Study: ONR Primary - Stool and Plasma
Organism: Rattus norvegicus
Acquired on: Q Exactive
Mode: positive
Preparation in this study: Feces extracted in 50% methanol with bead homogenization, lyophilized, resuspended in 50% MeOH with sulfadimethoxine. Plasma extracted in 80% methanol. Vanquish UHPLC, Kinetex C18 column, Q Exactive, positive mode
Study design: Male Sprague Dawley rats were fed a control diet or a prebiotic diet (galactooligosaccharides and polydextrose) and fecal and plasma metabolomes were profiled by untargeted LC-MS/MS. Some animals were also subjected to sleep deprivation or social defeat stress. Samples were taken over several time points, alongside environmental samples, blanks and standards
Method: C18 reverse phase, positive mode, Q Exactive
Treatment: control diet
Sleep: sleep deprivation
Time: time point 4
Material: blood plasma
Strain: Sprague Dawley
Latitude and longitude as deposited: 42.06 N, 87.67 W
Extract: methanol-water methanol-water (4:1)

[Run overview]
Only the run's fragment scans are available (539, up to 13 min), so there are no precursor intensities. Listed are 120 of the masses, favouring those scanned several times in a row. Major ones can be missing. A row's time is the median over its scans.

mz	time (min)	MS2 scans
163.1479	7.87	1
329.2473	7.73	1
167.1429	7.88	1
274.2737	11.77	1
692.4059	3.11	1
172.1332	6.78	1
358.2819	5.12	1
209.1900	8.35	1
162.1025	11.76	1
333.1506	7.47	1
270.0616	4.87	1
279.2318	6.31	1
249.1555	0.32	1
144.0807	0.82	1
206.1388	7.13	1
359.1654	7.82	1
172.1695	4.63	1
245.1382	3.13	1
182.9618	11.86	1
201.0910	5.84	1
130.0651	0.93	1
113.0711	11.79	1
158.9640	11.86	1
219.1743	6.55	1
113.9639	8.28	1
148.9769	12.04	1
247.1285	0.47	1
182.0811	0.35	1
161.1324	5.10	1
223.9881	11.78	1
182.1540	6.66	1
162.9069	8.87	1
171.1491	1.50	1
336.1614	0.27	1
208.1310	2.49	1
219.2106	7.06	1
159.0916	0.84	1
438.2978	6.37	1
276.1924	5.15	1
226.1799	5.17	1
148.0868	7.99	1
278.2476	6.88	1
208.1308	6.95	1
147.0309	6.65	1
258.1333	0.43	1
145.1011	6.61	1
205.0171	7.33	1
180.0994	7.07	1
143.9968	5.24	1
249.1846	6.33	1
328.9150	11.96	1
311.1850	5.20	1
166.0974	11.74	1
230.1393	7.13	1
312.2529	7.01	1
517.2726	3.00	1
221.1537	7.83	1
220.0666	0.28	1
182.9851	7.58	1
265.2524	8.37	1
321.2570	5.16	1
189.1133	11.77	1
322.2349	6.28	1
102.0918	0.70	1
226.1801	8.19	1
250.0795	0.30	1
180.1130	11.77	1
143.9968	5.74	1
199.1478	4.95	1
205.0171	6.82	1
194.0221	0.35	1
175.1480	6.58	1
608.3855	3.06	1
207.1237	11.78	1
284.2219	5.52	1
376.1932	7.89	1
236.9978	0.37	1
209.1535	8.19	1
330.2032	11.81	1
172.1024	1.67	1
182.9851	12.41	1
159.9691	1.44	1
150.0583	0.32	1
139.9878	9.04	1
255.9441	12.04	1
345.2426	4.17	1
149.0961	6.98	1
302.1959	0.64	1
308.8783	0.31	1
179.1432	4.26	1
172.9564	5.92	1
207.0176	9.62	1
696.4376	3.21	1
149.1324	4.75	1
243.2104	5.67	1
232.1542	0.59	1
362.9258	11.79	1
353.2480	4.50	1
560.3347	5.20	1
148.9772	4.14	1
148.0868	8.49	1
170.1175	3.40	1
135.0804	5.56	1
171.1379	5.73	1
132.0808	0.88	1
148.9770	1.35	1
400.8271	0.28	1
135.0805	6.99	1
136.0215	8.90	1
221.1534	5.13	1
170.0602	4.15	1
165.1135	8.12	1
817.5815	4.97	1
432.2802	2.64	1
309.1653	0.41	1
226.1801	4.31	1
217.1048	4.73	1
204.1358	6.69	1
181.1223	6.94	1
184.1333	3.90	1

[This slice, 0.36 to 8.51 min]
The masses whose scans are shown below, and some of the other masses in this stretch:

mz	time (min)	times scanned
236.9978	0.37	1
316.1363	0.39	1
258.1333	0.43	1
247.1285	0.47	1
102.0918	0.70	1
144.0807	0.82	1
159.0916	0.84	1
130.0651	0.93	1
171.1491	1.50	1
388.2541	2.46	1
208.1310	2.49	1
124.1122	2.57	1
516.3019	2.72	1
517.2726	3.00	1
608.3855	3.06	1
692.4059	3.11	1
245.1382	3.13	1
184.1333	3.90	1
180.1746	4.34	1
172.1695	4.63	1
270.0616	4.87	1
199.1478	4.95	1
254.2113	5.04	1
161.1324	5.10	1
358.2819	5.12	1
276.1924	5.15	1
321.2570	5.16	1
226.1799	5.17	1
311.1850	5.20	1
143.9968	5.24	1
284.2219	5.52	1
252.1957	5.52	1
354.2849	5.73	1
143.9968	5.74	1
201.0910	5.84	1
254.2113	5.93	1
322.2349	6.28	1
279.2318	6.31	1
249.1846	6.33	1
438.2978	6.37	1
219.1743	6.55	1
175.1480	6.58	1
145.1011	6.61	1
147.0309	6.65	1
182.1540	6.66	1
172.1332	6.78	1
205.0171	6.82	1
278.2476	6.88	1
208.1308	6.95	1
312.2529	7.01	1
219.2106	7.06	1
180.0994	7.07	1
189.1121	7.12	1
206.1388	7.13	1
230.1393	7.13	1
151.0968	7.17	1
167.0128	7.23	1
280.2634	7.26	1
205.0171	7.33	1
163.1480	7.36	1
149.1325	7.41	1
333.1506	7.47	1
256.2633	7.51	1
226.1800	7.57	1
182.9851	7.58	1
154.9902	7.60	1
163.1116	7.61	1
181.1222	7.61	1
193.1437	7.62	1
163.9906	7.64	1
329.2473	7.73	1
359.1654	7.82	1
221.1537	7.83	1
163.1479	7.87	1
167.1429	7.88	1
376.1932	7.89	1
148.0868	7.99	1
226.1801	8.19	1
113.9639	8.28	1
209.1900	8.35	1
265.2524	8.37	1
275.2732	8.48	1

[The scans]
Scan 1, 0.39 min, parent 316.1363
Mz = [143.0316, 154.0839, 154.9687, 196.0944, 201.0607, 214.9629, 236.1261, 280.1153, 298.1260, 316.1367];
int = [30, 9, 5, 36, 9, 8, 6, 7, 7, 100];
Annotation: Likely formula C12H23NO7 ([M+Na]+, ion C12H23NNaO7+). (p = 0.96). Class: Carboxylic acids and derivatives.
Peak formulas, by exact mass:
  m/z 143.0316 C4H8NaO4+
  m/z 154.0839 C6H13NNaO2+
  m/z 196.0944 C8H15NNaO3+
  m/z 236.1261 C11H19NNaO3+
  m/z 298.1260 C12H21NNaO6+
  m/z 316.1367 precursor
Possible structures for C12H23NO7 [M+Na]+ (probability):
  CC(C)CC(NC(C=O)C(O)C(O)C(O)CO)C(=O)O (9%)
  CCC(C)C(NC(C=O)C(O)C(O)C(O)CO)C(=O)O (in silico) (8%)
  not listed (83%)

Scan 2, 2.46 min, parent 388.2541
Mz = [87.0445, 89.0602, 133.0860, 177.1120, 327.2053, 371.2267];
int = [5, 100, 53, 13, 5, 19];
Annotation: C16H34O9, seen as [M+NH4]+; assigned to Octaethylene glycol, OCCOCCOCCOCCOCCOCCOCCOCCO. (p = 0.90).
Peak formulas, by exact mass:
  m/z 87.0445 C4H7O2+
  m/z 89.0602 C4H9O2+
  m/z 133.0860 C6H13O3+
  m/z 177.1120 C8H17O4+
Possible structures for C16H34O9 [M+NH4]+ (probability):
  Octaethylene glycol, OCCOCCOCCOCCOCCOCCOCCOCCO (90%)
  not listed (10%)

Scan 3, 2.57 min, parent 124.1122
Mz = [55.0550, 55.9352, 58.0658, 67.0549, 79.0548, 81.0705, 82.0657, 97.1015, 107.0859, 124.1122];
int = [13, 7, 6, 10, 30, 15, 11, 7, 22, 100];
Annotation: Ion formula C8H14N+; adduct and structure open. (p = 0.95).
Peak formulas, by exact mass:
  m/z 55.0550 C4H7+
  m/z 58.0658 C3H8N+
  m/z 67.0549 C5H7+
  m/z 79.0548 C6H7+
  m/z 81.0705 C6H9+
  m/z 82.0657 C5H8N+
  m/z 97.1015 C7H13+
  m/z 107.0859 C8H11+
  m/z 124.1122 precursor

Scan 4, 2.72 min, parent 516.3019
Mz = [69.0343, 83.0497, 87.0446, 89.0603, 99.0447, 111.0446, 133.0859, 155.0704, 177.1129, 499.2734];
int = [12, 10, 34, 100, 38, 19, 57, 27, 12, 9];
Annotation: Tentative composition C22H46NO12+. (p = 0.69).
Peak formulas, by exact mass:
  m/z 69.0343 C4H5O+
  m/z 83.0497 C5H7O+
  m/z 87.0446 C4H7O2+
  m/z 89.0603 C4H9O2+
  m/z 99.0447 C5H7O2+
  m/z 111.0446 C6H7O2+
  m/z 133.0859 C6H13O3+
  m/z 155.0704 C8H11O3+
  m/z 177.1129 C8H17O4+
Possible structures for C22H42O12 [M+NH4]+ (probability):
  OCCOCCOCCOCCOC1COC2C(OCCOCCOCCOCCO)COC12 (28%)
  O=C(CCCCC(=O)OCCOCCOCCOCCO)OCCOCCOCCOCCO (6%)
  OCCOCCOCCOCCOCCOC1COC2C(OCCOCCOCCO)COC12 (in silico) (3%)
  not listed (63%)

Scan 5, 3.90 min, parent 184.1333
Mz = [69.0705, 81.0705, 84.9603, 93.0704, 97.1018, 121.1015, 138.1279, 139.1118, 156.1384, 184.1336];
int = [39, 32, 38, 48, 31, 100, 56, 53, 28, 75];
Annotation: Ion formula C10H18NO2+; adduct and structure open. (p = 1.00).
Peak formulas, by exact mass:
  m/z 69.0705 C5H9+
  m/z 81.0705 C6H9+
  m/z 93.0704 C7H9+
  m/z 97.1018 C7H13+
  m/z 121.1015 C9H13+
  m/z 138.1279 C9H16N+
  m/z 139.1118 C9H15O+
  m/z 156.1384 C9H18NO+
  m/z 184.1336 precursor
Possible structures (probability):
  azacycloundecane-2,11-dione, O=C1CCCCCCCCC(=O)N1 as [M+H]+ (8%)
  10-amino-10-oxodecanoic acid, NC(=O)CCCCCCCCC(=O)O as [M+H-H2O]+ (5%)
  not listed (87%)

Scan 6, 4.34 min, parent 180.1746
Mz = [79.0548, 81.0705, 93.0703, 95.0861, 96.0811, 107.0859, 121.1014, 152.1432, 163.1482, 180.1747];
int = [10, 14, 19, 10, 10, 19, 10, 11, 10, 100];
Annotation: Ion formula C12H22N+; adduct and structure open. Possibly formed in the source. (p = 0.96).
Peak formulas, by exact mass:
  m/z 79.0548 C6H7+
  m/z 81.0705 C6H9+
  m/z 93.0703 C7H9+
  m/z 95.0861 C7H11+
  m/z 96.0811 C6H10N+
  m/z 107.0859 C8H11+
  m/z 121.1014 C9H13+
  m/z 152.1432 C10H18N+
  m/z 163.1482 C12H19+
  m/z 180.1747 precursor

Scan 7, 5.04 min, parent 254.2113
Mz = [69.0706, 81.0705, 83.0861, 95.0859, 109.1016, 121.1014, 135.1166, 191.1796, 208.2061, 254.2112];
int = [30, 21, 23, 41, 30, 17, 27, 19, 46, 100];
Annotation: Ion formula C15H28NO2+; adduct and structure open. (p = 0.99).
Peak formulas, by exact mass:
  m/z 69.0706 C5H9+
  m/z 81.0705 C6H9+
  m/z 83.0861 C6H11+
  m/z 95.0859 C7H11+
  m/z 109.1016 C8H13+
  m/z 121.1014 C9H13+
  m/z 135.1166 C10H15+
  m/z 191.1796 C14H23+
  m/z 208.2061 C14H26N+
  m/z 254.2112 precursor

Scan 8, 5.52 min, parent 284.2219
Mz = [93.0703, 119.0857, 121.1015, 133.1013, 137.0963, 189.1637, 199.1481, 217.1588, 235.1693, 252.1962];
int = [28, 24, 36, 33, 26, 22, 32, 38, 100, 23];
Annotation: Ion formula C16H30NO3+; adduct and structure open. (p = 1.00).
Peak formulas, by exact mass:
  m/z 93.0703 C7H9+
  m/z 119.0857 C9H11+
  m/z 121.1015 C9H13+
  m/z 133.1013 C10H13+
  m/z 137.0963 C9H13O+
  m/z 189.1637 C14H21+
  m/z 199.1481 C15H19+
  m/z 217.1588 C15H21O+
  m/z 235.1693 C15H23O2+
  m/z 252.1962 C15H26NO2+

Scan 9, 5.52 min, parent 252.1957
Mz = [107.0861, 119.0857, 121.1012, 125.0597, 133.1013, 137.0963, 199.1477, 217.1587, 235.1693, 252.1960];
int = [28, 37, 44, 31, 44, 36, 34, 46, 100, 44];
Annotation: Ion formula C15H26NO2+; adduct and structure open. (p = 0.99).
Peak formulas, by exact mass:
  m/z 107.0861 C8H11+
  m/z 119.0857 C9H11+
  m/z 121.1012 C9H13+
  m/z 125.0597 C7H9O2+
  m/z 133.1013 C10H13+
  m/z 137.0963 C9H13O+
  m/z 199.1477 C15H19+
  m/z 217.1587 C15H21O+
  m/z 235.1693 C15H23O2+
  m/z 252.1960 precursor

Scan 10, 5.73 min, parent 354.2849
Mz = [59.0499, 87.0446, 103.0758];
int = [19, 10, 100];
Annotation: Likely formula C17H36O6 ([M+NH4]+, ion C17H40NO6+). (p = 0.95). Class: Organooxygen compounds.
Peak formulas, by exact mass:
  m/z 59.0499 C3H7O+
  m/z 87.0446 C4H7O2+
  m/z 103.0758 C5H11O2+
Possible structures for C17H36O6 [M+NH4]+ (probability):
  CCCCOCCOCCOCOCCOCCOCCCC (42%)
  not listed (58%)

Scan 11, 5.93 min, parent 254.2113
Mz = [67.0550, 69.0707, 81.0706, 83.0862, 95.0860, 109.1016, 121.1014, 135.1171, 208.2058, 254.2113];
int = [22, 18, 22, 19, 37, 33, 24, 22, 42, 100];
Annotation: Ion formula C15H28NO2+; adduct and structure open. (p = 0.97).
Peak formulas, by exact mass:
  m/z 67.0550 C5H7+
  m/z 69.0707 C5H9+
  m/z 81.0706 C6H9+
  m/z 83.0862 C6H11+
  m/z 95.0860 C7H11+
  m/z 109.1016 C8H13+
  m/z 121.1014 C9H13+
  m/z 135.1171 C10H15+
  m/z 208.2058 C14H26N+
  m/z 254.2113 precursor

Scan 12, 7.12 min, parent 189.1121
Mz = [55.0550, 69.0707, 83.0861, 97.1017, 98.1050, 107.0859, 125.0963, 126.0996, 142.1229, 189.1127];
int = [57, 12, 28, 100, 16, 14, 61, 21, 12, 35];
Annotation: Likely formula C9H16O4 ([M+H]+, ion C9H17O4+). (p = 0.95). Class: Fatty Acyls.
Peak formulas, by exact mass:
  m/z 55.0550 C4H7+
  m/z 69.0707 C5H9+
  m/z 83.0861 C6H11+
  m/z 97.1017 C7H13+
  m/z 107.0859 C8H11+
  m/z 125.0963 C8H13O+
  m/z 189.1127 precursor
Possible structures for C9H16O4 [M+H]+ (probability):
  Azelaic acid, O=C(O)CCCCCCCC(=O)O (35%)
  3-ethylheptanedioic acid, CCC(CCCC(=O)O)CC(=O)O (3%)
  3,4-dimethylheptanedioic acid, CC(CCC(=O)O)C(C)CC(=O)O (3%)
  not listed (59%)

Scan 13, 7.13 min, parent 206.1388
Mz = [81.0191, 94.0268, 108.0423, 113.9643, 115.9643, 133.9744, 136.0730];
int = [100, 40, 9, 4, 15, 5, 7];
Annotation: Ion formula C9H20NO4+; adduct and structure open. This ion alone may not settle the call. (p = 0.93)

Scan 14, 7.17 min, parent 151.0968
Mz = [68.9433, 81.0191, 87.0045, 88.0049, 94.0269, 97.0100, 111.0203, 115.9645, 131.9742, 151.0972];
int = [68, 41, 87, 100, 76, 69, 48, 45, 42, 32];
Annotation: Ion formula C6H15O4+; adduct and structure open. A better scan would help confirm this. Some main peaks are unassigned, so the spectrum may be mixed.

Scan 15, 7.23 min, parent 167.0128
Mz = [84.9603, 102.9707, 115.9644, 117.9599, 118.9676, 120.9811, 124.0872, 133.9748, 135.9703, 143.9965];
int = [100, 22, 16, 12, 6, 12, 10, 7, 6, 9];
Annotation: Likely inorganic or metal-containing ion. (p = 0.80)

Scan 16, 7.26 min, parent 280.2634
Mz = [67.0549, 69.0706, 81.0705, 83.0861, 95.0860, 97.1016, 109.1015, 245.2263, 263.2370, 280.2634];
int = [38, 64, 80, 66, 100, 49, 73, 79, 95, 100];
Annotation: Tentatively the lipid FA 18:2 amide (C18H33NO, [M+H]+). (p = 0.59).
Peak formulas, by exact mass:
  m/z 67.0549 C5H7+
  m/z 69.0706 C5H9+
  m/z 81.0705 C6H9+
  m/z 83.0861 C6H11+
  m/z 95.0860 C7H11+
  m/z 97.1016 C7H13+
  m/z 109.1015 C8H13+
  m/z 245.2263 C18H29+
  m/z 263.2370 C18H31O+
  m/z 280.2634 precursor

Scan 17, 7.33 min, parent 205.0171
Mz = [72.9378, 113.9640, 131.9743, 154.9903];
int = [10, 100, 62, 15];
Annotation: Likely inorganic or metal-containing ion. (p = 0.80)

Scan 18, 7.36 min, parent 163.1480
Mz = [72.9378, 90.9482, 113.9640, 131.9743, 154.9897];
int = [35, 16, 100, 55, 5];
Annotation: Tentative composition C12H19+. Possibly formed in the source. Some main peaks are unassigned, so the spectrum may be mixed.

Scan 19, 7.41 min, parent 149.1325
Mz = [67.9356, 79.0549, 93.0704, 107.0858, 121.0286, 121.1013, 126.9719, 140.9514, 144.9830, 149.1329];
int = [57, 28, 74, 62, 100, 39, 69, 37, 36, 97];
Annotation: Ion formula C11H17+; adduct and structure open. A better scan would help confirm this.

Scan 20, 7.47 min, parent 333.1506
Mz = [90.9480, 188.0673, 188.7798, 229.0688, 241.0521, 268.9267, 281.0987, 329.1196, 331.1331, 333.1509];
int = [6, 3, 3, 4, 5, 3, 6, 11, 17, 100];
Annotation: Probably not a sample metabolite as such: iron adduct ion, FeC16H27N3O+. A better scan would help confirm this. (p = 0.69)

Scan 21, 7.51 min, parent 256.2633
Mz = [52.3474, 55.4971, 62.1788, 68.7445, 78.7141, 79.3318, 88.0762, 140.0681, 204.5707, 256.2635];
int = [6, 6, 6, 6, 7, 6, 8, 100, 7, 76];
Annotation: Ion formula C16H34NO+; adduct and structure open. A better scan would help confirm this. Some main peaks are unassigned, so the spectrum may be mixed.

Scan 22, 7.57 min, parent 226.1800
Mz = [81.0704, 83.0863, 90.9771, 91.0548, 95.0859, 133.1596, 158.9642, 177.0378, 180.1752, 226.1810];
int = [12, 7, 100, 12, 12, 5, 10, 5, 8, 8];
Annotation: Tentative composition C13H24NO2+. Some main peaks are unassigned, so the spectrum may be mixed.

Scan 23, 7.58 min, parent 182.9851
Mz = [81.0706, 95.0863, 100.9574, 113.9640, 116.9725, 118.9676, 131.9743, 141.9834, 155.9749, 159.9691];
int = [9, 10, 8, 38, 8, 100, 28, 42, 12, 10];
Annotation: Likely inorganic or metal-containing ion. (p = 0.80)

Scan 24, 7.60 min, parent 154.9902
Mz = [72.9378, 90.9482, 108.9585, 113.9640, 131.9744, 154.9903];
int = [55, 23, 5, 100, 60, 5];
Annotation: Likely inorganic or metal-containing ion. (p = 0.80)

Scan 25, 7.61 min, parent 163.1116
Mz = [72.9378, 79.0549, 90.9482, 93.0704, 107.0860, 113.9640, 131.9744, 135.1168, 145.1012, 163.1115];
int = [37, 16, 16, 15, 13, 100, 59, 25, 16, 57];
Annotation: Tentative composition C11H15O+. Some main peaks are unassigned, so the spectrum may be mixed.

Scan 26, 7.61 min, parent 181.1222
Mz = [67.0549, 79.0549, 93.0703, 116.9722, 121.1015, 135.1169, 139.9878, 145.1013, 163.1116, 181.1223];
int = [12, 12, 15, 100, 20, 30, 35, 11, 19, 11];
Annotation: Ion formula C11H17O2+; adduct and structure open. Some main peaks are unassigned, so the spectrum may be mixed.

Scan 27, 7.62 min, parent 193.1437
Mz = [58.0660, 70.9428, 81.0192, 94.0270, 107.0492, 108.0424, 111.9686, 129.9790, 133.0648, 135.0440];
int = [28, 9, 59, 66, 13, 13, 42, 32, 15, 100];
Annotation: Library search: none. No confident formula.

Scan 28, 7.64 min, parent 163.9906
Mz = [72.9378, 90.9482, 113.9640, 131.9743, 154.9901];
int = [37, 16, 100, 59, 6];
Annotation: Likely inorganic or metal-containing ion. (p = 0.80)

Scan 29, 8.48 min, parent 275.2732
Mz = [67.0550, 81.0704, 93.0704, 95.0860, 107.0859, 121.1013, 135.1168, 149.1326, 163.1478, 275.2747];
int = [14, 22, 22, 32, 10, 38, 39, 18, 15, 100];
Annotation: Ion formula C20H35+; adduct and structure open. (p = 1.00).
Peak formulas, by exact mass:
  m/z 67.0550 C5H7+
  m/z 81.0704 C6H9+
  m/z 93.0704 C7H9+
  m/z 95.0860 C7H11+
  m/z 107.0859 C8H11+
  m/z 121.1013 C9H13+
  m/z 135.1168 C10H15+
  m/z 149.1326 C11H17+
  m/z 163.1478 C12H19+
  m/z 275.2747 precursor
Possible structures for C20H36O [M+H-H2O]+ (probability):
  icosa-9,11,14-trien-8-ol, CCCCCC=CCC=CC=CC(O)CCCCCCC (6%)
  6R,7S-Epoxy-3Z,9Z-eicosadiene, CCC=CCC1OC1CC=CCCCCCCCCCC (4%)
  not listed (90%)

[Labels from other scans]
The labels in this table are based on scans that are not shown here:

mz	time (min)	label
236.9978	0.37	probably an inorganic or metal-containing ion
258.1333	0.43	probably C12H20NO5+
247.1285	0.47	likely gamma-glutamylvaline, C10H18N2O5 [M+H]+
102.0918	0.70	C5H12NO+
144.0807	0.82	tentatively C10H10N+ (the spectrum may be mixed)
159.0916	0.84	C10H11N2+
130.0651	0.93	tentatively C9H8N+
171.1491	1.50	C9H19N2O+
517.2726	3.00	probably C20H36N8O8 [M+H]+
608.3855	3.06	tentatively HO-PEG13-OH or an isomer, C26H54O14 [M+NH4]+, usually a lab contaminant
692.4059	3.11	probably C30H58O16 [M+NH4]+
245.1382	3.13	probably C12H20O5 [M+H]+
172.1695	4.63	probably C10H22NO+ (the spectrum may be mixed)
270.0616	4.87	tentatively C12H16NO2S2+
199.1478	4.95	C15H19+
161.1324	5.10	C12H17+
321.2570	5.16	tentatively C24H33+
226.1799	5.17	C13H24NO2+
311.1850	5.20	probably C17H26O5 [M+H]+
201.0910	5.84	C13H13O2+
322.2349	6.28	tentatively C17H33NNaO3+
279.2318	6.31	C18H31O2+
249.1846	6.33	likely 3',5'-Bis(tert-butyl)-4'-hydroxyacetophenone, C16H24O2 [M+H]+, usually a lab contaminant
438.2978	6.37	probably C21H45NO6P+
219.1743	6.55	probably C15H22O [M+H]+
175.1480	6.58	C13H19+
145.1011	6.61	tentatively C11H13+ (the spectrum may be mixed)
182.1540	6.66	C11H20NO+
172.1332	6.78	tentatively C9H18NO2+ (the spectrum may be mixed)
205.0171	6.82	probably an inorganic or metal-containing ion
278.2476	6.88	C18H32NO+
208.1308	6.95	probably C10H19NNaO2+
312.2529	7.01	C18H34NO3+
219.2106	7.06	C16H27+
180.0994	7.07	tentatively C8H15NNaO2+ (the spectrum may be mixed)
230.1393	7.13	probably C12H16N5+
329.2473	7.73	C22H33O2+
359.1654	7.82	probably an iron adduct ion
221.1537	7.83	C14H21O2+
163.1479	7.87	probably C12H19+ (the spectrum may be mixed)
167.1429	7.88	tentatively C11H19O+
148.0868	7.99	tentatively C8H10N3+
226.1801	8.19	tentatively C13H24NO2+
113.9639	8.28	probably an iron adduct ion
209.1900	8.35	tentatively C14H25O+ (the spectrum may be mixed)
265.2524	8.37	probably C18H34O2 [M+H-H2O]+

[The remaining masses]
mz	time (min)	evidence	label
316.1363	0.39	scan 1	probably C12H23NO7 [M+Na]+
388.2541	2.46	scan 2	Octaethylene glycol, C16H34O9 [M+NH4]+, usually a lab contaminant
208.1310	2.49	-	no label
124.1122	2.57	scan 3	C8H14N+
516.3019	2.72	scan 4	tentatively C22H46NO12+
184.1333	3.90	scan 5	C10H18NO2+
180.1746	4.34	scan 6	C12H22N+
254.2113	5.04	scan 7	C15H28NO2+
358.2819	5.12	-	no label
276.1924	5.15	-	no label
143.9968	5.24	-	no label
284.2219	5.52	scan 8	C16H30NO3+
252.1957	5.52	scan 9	C15H26NO2+
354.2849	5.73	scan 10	probably C17H36O6 [M+NH4]+
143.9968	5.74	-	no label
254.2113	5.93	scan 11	C15H28NO2+
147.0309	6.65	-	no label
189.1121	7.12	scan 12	probably C9H16O4 [M+H]+
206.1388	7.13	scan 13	probably C9H20NO4+
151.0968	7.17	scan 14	probably C6H15O4+ (the spectrum may be mixed)
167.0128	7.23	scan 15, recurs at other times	probably an inorganic or metal-containing ion (perhaps background, or a peak's tail)
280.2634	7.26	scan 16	tentatively FA 18:2 amide, C18H33NO [M+H]+
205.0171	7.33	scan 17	probably an inorganic or metal-containing ion
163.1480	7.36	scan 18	tentatively C12H19+ (the spectrum may be mixed)
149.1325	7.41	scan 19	probably C11H17+
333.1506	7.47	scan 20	probably an iron adduct ion
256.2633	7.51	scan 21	probably C16H34NO+ (the spectrum may be mixed)
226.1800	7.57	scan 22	tentatively C13H24NO2+ (the spectrum may be mixed)
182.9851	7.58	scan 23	probably an inorganic or metal-containing ion
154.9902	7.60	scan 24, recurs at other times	probably an inorganic or metal-containing ion (perhaps background, or a peak's tail)
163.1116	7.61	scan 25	tentatively C11H15O+ (the spectrum may be mixed)
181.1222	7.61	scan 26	probably C11H17O2+ (the spectrum may be mixed)
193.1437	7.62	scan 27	no label
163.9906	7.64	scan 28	probably an inorganic or metal-containing ion
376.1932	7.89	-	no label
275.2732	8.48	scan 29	C20H35+